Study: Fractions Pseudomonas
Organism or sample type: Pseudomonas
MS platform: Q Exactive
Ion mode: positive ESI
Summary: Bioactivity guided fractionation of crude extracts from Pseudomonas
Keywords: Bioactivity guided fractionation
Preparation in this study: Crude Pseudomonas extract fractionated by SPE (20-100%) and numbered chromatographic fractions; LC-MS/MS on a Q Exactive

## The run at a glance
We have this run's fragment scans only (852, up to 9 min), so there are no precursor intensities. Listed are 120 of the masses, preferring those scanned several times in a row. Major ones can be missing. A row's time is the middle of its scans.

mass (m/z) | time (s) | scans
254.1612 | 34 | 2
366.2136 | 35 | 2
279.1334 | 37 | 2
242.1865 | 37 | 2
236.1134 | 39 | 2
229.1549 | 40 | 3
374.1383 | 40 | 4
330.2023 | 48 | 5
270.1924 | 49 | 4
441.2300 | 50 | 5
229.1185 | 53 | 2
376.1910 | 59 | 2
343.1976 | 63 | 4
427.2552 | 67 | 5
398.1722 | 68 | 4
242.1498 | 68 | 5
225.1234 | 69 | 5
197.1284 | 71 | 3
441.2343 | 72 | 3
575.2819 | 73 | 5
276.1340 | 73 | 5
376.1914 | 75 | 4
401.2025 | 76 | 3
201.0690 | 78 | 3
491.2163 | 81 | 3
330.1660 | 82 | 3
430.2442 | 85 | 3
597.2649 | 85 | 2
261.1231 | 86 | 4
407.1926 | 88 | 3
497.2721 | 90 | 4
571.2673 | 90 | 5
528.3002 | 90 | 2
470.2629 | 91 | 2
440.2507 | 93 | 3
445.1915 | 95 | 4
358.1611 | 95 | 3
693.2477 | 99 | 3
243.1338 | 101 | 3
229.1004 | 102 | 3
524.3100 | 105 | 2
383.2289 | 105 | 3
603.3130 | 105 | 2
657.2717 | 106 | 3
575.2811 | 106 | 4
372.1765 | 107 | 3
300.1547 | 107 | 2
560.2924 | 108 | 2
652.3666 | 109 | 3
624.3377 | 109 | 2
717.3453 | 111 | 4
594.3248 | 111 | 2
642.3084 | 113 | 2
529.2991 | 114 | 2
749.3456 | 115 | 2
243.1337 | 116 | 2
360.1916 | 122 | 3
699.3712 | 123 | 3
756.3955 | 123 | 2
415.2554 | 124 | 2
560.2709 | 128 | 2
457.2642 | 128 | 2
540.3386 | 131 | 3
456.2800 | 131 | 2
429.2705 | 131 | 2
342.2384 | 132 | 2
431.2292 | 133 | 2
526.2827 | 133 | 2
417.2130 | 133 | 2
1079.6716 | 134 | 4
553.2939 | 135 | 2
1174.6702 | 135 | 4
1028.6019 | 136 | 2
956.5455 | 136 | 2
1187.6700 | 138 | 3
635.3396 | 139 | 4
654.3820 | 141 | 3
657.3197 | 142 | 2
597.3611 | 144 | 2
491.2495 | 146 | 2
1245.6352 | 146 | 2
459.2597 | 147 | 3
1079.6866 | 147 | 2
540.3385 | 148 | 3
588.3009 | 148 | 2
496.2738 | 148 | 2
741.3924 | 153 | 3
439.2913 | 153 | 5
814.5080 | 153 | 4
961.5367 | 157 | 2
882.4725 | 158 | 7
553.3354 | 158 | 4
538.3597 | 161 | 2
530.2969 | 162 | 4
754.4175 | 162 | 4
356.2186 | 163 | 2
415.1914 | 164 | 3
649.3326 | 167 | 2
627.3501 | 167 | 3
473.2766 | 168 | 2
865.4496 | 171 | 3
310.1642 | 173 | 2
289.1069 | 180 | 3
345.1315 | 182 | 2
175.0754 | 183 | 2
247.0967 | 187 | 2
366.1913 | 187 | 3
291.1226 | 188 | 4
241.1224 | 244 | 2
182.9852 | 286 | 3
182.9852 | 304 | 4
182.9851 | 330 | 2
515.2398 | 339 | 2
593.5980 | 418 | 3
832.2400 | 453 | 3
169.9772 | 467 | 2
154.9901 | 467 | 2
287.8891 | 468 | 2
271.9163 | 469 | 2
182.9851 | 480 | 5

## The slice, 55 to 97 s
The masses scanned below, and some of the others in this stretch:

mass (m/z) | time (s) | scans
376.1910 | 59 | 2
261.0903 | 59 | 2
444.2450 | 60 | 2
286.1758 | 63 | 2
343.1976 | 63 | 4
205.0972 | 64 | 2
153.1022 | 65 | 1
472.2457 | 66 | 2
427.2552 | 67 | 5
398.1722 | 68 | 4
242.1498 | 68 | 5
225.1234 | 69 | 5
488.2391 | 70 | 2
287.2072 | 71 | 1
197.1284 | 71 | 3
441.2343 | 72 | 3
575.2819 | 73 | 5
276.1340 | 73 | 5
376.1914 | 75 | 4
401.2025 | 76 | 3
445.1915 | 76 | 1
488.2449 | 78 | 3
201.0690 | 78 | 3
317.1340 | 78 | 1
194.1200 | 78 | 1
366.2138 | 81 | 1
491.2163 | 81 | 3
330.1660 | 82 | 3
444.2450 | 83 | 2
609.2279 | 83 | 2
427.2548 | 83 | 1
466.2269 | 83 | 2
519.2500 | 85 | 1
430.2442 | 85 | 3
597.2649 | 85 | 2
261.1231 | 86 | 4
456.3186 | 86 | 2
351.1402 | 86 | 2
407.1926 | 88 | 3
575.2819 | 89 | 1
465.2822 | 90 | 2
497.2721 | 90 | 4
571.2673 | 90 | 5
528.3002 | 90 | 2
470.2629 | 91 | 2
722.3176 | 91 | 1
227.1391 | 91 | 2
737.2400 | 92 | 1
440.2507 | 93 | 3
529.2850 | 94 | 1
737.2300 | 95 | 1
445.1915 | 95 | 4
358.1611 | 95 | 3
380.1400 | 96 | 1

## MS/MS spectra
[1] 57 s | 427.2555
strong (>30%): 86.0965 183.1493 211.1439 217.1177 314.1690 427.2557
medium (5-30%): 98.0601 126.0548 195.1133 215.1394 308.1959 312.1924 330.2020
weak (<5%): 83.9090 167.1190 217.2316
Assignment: Likely formula C20H34N4O6 ([M+H]+, ion C20H35N4O6+).
Chance of each structure for C20H34N4O6 [M+H]+:
  CC(C)CC(NC(=O)C1CCCN1C(=O)C1CCCN1)C(=O)NC(C(=O)O)C(C)O (in silico), p=0.10
  CCC(C)C(NC(=O)C1CCCN1C(=O)C1CCCN1)C(=O)NC(C(=O)O)C(C)O (in silico), p=0.06
  something else, p=0.84

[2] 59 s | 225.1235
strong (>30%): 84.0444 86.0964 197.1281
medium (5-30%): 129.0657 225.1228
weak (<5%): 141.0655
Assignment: Composition C11H17N2O3+; not identified further. Class: Carboxylic acids and derivatives. May be an in-source fragment.

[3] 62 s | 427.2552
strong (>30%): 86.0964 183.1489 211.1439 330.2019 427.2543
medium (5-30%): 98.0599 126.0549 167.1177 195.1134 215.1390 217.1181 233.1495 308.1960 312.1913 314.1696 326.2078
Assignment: Peaks explained: 330.2019 C15H28N3O5+, 211.1439 C11H19N2O2+, 183.1489 C10H19N2O+, 86.0964 C5H12N+. Likely formula C20H34N4O6 ([M+H]+, ion C20H35N4O6+).
Chance of each structure for C20H34N4O6 [M+H]+:
  CC(C)CC(NC(=O)C1CCCN1C(=O)C1CCCN1)C(=O)NC(C(=O)O)C(C)O (in silico), p=0.10
  CCC(C)C(NC(=O)C1CCCN1C(=O)C1CCCN1)C(=O)NC(C(=O)O)C(C)O (in silico), p=0.06
  something else, p=0.84

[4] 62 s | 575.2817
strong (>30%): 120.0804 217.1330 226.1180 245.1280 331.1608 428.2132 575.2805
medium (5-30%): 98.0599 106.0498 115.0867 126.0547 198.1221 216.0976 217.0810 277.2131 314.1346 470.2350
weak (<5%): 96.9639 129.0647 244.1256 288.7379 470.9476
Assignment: Likely NC(=O)CCC(NC(=O)C1CCCN1C(=O)C1CCCN1C(=O)C(N)Cc1ccccc1)C(=O)NC(CO)C(=O)O or a close isomer (C27H38N6O8, [M+H]+). Class: Polypeptides.

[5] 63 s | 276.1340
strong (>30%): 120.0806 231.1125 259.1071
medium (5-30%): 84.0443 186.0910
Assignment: Composition C14H18N3O3+; not identified further.

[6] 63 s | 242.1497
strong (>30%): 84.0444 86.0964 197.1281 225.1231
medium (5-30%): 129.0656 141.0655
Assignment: Losses from the precursor: NH3 to 225.1231, CH3NO to 197.1281. Assigned ions: 197.1281 C10H17N2O2+, 86.0964 C5H12N+. Tentatively CC(C)CC1NC(=O)C(CCC(N)=O)NC1=O or a related isomer (C11H19N3O3, [M+H]+).

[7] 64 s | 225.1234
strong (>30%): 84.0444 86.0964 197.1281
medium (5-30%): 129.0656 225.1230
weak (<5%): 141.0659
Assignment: Appears at about the same time as scan 6, and together they fit one molecule, C11H19N3O3, as [M+H]+ there and [M+H-NH3]+ here. That would make the ion C11H17N2O3+.

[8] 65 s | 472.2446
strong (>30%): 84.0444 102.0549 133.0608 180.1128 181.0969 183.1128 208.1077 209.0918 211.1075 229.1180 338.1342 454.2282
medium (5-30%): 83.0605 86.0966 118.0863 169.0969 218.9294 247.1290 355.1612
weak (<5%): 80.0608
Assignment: Low-mass fragments fit 118.0863 C5H12NO2+, 102.0549 C4H8NO2+, 86.0966 C5H12N+, 84.0444 C4H6NO+, 83.0605 C4H7N2+. Often a marker: 84.0444 (glutamate or glutamine fragment); isomers are possible. Candidate ion formulas, none certain: C25H34N3O6+ 0.18. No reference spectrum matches.

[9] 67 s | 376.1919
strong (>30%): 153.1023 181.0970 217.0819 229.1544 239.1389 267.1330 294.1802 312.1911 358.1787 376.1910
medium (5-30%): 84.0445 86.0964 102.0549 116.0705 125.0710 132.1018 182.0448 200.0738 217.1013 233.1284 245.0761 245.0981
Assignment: Fragment formulas: 312.1911 C15H26N3O4+, 239.1389 C12H19N2O3+, 229.1544 C11H21N2O3+. Best ion formula, uncertain: C16H30N3O5S+.

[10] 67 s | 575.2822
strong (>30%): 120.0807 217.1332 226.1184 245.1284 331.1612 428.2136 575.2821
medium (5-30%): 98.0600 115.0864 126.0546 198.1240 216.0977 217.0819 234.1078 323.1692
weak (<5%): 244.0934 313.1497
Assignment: Fragment formulas: 428.2136 C18H30N5O7+, 331.1612 C13H23N4O6+, 245.1284 C14H17N2O2+, 226.1184 C10H16N3O3+, 217.1332 C13H17N2O+, 120.0807 C8H10N+. Likely NC(=O)CCC(NC(=O)C1CCCN1C(=O)C1CCCN1C(=O)C(N)Cc1ccccc1)C(=O)NC(CO)C(=O)O or a close isomer (C27H38N6O8, [M+H]+). Class: Polypeptides.

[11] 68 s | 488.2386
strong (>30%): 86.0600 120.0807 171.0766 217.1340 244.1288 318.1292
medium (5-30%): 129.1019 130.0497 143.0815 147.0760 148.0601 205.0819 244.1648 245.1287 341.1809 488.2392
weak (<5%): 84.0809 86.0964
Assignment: Low-mass fragments fit 147.0760 C5H11N2O3+, 143.0815 C6H11N2O2+, 130.0497 C5H8NO3+, 120.0807 C8H10N+, 86.0600 C4H8NO+. Often a marker: 120.0807 (phenylalanine immonium); isomers are possible. Candidate ion formulas, none certain: C25H34N3O7+ 0.31. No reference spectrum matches.

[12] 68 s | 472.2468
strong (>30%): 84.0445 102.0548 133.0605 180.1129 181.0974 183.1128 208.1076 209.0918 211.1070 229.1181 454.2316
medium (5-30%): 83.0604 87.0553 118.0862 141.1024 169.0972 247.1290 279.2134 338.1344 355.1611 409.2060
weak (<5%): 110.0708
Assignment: Low-mass fragments fit 141.1024 C7H13N2O+, 118.0862 C5H12NO2+, 102.0548 C4H8NO2+, 84.0445 C4H6NO+, 83.0604 C4H7N2+. Often a marker: 84.0445 (glutamate or glutamine fragment); isomers are possible. Candidate ion formulas, none certain: C22H38N3O6S+ 0.14. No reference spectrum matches.

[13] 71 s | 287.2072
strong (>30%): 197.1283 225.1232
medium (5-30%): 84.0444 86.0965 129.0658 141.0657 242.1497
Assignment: Losses from the precursor: C2H7N to 242.1497. Low-mass fragments fit 141.0657 C6H9N2O2+, 129.0658 C5H9N2O2+, 86.0965 C5H12N+, 84.0444 C4H6NO+. Often a marker: 86.0965 (leucine or isoleucine immonium); isomers are possible. Candidate ion formulas, none certain: C13H27N4O3+ 0.18. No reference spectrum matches.

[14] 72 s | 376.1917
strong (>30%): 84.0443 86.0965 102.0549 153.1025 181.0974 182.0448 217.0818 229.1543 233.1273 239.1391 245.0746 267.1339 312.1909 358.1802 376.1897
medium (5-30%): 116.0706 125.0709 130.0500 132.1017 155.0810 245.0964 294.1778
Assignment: Losses from the precursor: H2O to 358.1802. Peaks explained: 312.1909 C15H26N3O4+, 229.1543 C11H21N2O3+. Best ion formula, uncertain: C16H30N3O5S+.

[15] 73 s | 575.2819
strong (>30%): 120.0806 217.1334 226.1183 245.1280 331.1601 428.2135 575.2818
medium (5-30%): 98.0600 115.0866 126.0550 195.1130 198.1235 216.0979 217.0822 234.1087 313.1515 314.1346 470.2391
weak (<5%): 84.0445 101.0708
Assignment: Likely NC(=O)CCC(NC(=O)C1CCCN1C(=O)C1CCCN1C(=O)C(N)Cc1ccccc1)C(=O)NC(CO)C(=O)O or a close isomer (C27H38N6O8, [M+H]+).

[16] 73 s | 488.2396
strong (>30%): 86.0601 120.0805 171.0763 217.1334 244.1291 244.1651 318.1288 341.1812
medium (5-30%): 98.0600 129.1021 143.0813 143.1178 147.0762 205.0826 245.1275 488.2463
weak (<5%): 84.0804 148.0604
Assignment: Low-mass fragments fit 171.0763 C7H11N2O3+, 147.0762 C5H11N2O3+, 143.0813 C6H11N2O2+, 120.0805 C8H10N+, 86.0601 C4H8NO+. Often a marker: 120.0805 (phenylalanine immonium); isomers are possible. Candidate ion formulas, none certain: C25H34N3O7+ 0.13. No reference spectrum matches.

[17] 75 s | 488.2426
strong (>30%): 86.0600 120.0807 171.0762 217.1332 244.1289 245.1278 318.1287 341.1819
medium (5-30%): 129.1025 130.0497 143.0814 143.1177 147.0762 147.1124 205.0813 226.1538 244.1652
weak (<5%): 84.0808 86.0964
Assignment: Low-mass fragments fit 171.0762 C7H11N2O3+, 147.0762 C5H11N2O3+, 143.0814 C6H11N2O2+, 120.0807 C8H10N+, 86.0600 C4H8NO+. Often a marker: 120.0807 (phenylalanine immonium); isomers are possible. Candidate ion formulas, none certain: C22H38N3O7S+ 0.21. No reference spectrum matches.

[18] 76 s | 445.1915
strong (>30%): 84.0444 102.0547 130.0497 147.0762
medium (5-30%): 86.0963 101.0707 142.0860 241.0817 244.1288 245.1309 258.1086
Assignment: Likely magnesium adduct ion: MgC16H36NO9Cl+.

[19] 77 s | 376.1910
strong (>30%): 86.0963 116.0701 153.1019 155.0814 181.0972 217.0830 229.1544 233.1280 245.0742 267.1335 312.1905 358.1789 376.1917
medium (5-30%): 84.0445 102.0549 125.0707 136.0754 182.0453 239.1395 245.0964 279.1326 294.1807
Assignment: Losses from the precursor: H2O to 358.1789. Best ion formula, uncertain: C16H30N3O5S+. This scan alone may not settle the call.

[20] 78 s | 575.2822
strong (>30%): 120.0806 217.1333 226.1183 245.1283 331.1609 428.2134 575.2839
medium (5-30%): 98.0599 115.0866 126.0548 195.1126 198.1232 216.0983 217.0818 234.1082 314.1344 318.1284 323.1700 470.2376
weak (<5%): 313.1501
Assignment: Likely NC(=O)CCC(NC(=O)C1CCCN1C(=O)C1CCCN1C(=O)C(N)Cc1ccccc1)C(=O)NC(CO)C(=O)O or a close isomer (C27H38N6O8, [M+H]+). Class: Polypeptides.

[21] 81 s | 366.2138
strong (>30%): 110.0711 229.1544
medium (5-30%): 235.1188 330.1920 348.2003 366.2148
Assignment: Peaks explained: 330.1920 C17H24N5O2+, 235.1188 C11H15N4O2+, 229.1544 C11H21N2O3+, 110.0711 C5H8N3+. Likely formula C17H27N5O4 ([M+H]+, ion C17H28N5O4+).
Chance of each structure for C17H27N5O4 [M+H]+:
  CC(C)CC(NC(=O)C1CCCN1C(=O)C(N)Cc1cnc[nH]1)C(=O)O, p=0.29
  CCC(C)C(NC(=O)C1CCCN1C(=O)C(N)Cc1cnc[nH]1)C(=O)O, p=0.21
  something else, p=0.50

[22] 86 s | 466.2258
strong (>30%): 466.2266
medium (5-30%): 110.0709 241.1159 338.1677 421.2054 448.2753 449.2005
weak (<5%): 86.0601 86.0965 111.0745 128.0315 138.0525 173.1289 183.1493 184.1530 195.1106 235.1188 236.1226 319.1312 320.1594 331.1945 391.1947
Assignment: Likely formula C19H33N5O7 ([M+Na]+, ion C19H33N5NaO7+).

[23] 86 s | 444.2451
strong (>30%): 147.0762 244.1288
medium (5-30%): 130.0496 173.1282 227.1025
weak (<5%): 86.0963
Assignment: Elutes with scan 22, and the two masses fit one molecule, C19H33N5O7, as [M+Na]+ there and [M+H]+ here. So this ion is probably C19H34N5O7+.
Chance of each structure for C19H33N5O7 [M+H]+:
  CCC(C)C(NC(=O)C(N)CO)C(=O)N1CCCC1C(=O)NC(CCC(N)=O)C(=O)O (in silico), p=0.13
  CC(C)CC(NC(=O)C(N)CO)C(=O)N1CCCC1C(=O)NC(CCC(N)=O)C(=O)O (in silico), p=0.06
  something else, p=0.81

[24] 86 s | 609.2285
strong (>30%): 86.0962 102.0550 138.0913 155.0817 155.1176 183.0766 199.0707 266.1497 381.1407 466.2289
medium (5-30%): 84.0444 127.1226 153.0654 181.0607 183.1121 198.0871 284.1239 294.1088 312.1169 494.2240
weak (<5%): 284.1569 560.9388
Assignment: Likely formula C22H37N6O12P ([M+H]+, ion C22H38N6O12P+).

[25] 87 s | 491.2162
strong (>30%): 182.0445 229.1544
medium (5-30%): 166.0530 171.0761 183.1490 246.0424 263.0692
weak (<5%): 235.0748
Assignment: Composition C20H35N4O8S+; not identified further.

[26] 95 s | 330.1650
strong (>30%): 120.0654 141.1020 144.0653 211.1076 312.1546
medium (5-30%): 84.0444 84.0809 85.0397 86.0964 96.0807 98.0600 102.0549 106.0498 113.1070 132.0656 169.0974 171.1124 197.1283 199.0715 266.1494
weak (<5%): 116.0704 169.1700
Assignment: Peaks explained: 312.1546 C14H22N3O5+, 211.1076 C10H15N2O3+, 141.1020 C7H13N2O+. Likely formula C14H23N3O6 ([M+H]+, ion C14H24N3O6+). Class: Carboxylic acids and derivatives.
Chance of each structure for C14H23N3O6 [M+H]+:
  CC(C)CC1NC(=O)C(CC(=O)NC(C(=O)O)C(C)O)NC1=O (in silico), p=0.13
  something else, p=0.87

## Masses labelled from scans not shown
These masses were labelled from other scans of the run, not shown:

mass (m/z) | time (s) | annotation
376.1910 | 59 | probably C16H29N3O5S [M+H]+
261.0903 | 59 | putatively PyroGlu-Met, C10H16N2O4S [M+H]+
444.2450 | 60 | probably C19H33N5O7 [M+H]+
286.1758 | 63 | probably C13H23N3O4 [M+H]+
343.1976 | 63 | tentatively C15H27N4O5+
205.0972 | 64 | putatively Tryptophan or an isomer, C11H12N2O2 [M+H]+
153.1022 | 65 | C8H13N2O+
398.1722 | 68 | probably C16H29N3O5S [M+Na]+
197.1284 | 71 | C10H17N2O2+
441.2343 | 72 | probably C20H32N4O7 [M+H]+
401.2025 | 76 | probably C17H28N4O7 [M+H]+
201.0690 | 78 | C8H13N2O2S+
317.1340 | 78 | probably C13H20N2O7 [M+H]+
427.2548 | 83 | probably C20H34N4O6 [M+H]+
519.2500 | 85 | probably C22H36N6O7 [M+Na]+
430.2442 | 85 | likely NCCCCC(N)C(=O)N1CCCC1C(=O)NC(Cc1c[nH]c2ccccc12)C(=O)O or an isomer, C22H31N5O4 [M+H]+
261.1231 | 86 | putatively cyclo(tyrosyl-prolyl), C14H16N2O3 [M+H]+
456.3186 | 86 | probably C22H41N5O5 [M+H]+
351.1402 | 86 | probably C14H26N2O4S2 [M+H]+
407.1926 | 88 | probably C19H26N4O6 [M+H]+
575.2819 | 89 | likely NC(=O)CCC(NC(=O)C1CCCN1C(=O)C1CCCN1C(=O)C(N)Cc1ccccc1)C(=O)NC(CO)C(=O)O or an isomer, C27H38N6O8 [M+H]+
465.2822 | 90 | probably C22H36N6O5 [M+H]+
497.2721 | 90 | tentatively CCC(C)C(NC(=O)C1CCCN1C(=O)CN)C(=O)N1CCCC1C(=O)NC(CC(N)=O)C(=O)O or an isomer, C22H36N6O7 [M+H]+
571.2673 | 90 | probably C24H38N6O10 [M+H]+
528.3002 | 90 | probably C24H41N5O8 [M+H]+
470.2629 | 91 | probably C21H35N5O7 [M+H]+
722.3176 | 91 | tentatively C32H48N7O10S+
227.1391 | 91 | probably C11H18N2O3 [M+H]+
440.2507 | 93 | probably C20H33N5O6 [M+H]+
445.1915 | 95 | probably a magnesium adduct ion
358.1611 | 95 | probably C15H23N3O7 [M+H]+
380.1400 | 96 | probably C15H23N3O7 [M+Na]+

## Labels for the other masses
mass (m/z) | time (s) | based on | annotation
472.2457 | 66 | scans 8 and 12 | unassigned
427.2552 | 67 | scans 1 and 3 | probably C20H34N4O6 [M+H]+
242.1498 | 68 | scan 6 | tentatively CC(C)CC1NC(=O)C(CCC(N)=O)NC1=O or an isomer, C11H19N3O3 [M+H]+
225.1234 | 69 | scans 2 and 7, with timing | probably [M+H-NH3]+ of the molecule that gives 242.1498 (tentatively CC(C)CC1NC(=O)C(CCC(N)=O)NC1=O or an isomer)
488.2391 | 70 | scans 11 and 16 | unassigned
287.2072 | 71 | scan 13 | unassigned
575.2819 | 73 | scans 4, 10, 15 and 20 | likely NC(=O)CCC(NC(=O)C1CCCN1C(=O)C1CCCN1C(=O)C(N)Cc1ccccc1)C(=O)NC(CO)C(=O)O or an isomer, C27H38N6O8 [M+H]+
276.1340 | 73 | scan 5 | C14H18N3O3+
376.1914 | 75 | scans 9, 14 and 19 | tentatively C16H30N3O5S+
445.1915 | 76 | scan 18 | probably a magnesium adduct ion
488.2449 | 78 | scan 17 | unassigned
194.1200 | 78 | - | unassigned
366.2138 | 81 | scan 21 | probably C17H27N5O4 [M+H]+
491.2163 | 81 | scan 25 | C20H35N4O8S+
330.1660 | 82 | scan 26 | probably C14H23N3O6 [M+H]+
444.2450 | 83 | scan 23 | probably C19H33N5O7 [M+H]+
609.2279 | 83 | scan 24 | probably C22H37N6O12P [M+H]+
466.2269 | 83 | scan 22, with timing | probably [M+Na]+ of the molecule that gives 444.2450 (C19H33N5O7)
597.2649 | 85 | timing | probably [M+Na]+ of the molecule that gives 575.2819 (C27H38N6O8)
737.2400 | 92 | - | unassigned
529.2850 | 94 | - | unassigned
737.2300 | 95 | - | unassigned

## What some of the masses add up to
- At 68 s, 2 masses probably come from one molecule, tentatively CC(C)CC1NC(=O)C(CCC(N)=O)NC1=O or an isomer (C11H19N3O3): 242.1498 [M+H]+ and 225.1234 [M+H-NH3]+.
- At 83 s, 2 masses probably come from one molecule, C19H33N5O7: 444.2450 [M+H]+ and 466.2269 [M+Na]+.
- At 89 s, 2 masses probably come from one molecule, likely NC(=O)CCC(NC(=O)C1CCCN1C(=O)C1CCCN1C(=O)C(N)Cc1ccccc1)C(=O)NC(CO)C(=O)O or an isomer (C27H38N6O8): 575.2819 [M+H]+ and 597.2649 [M+Na]+.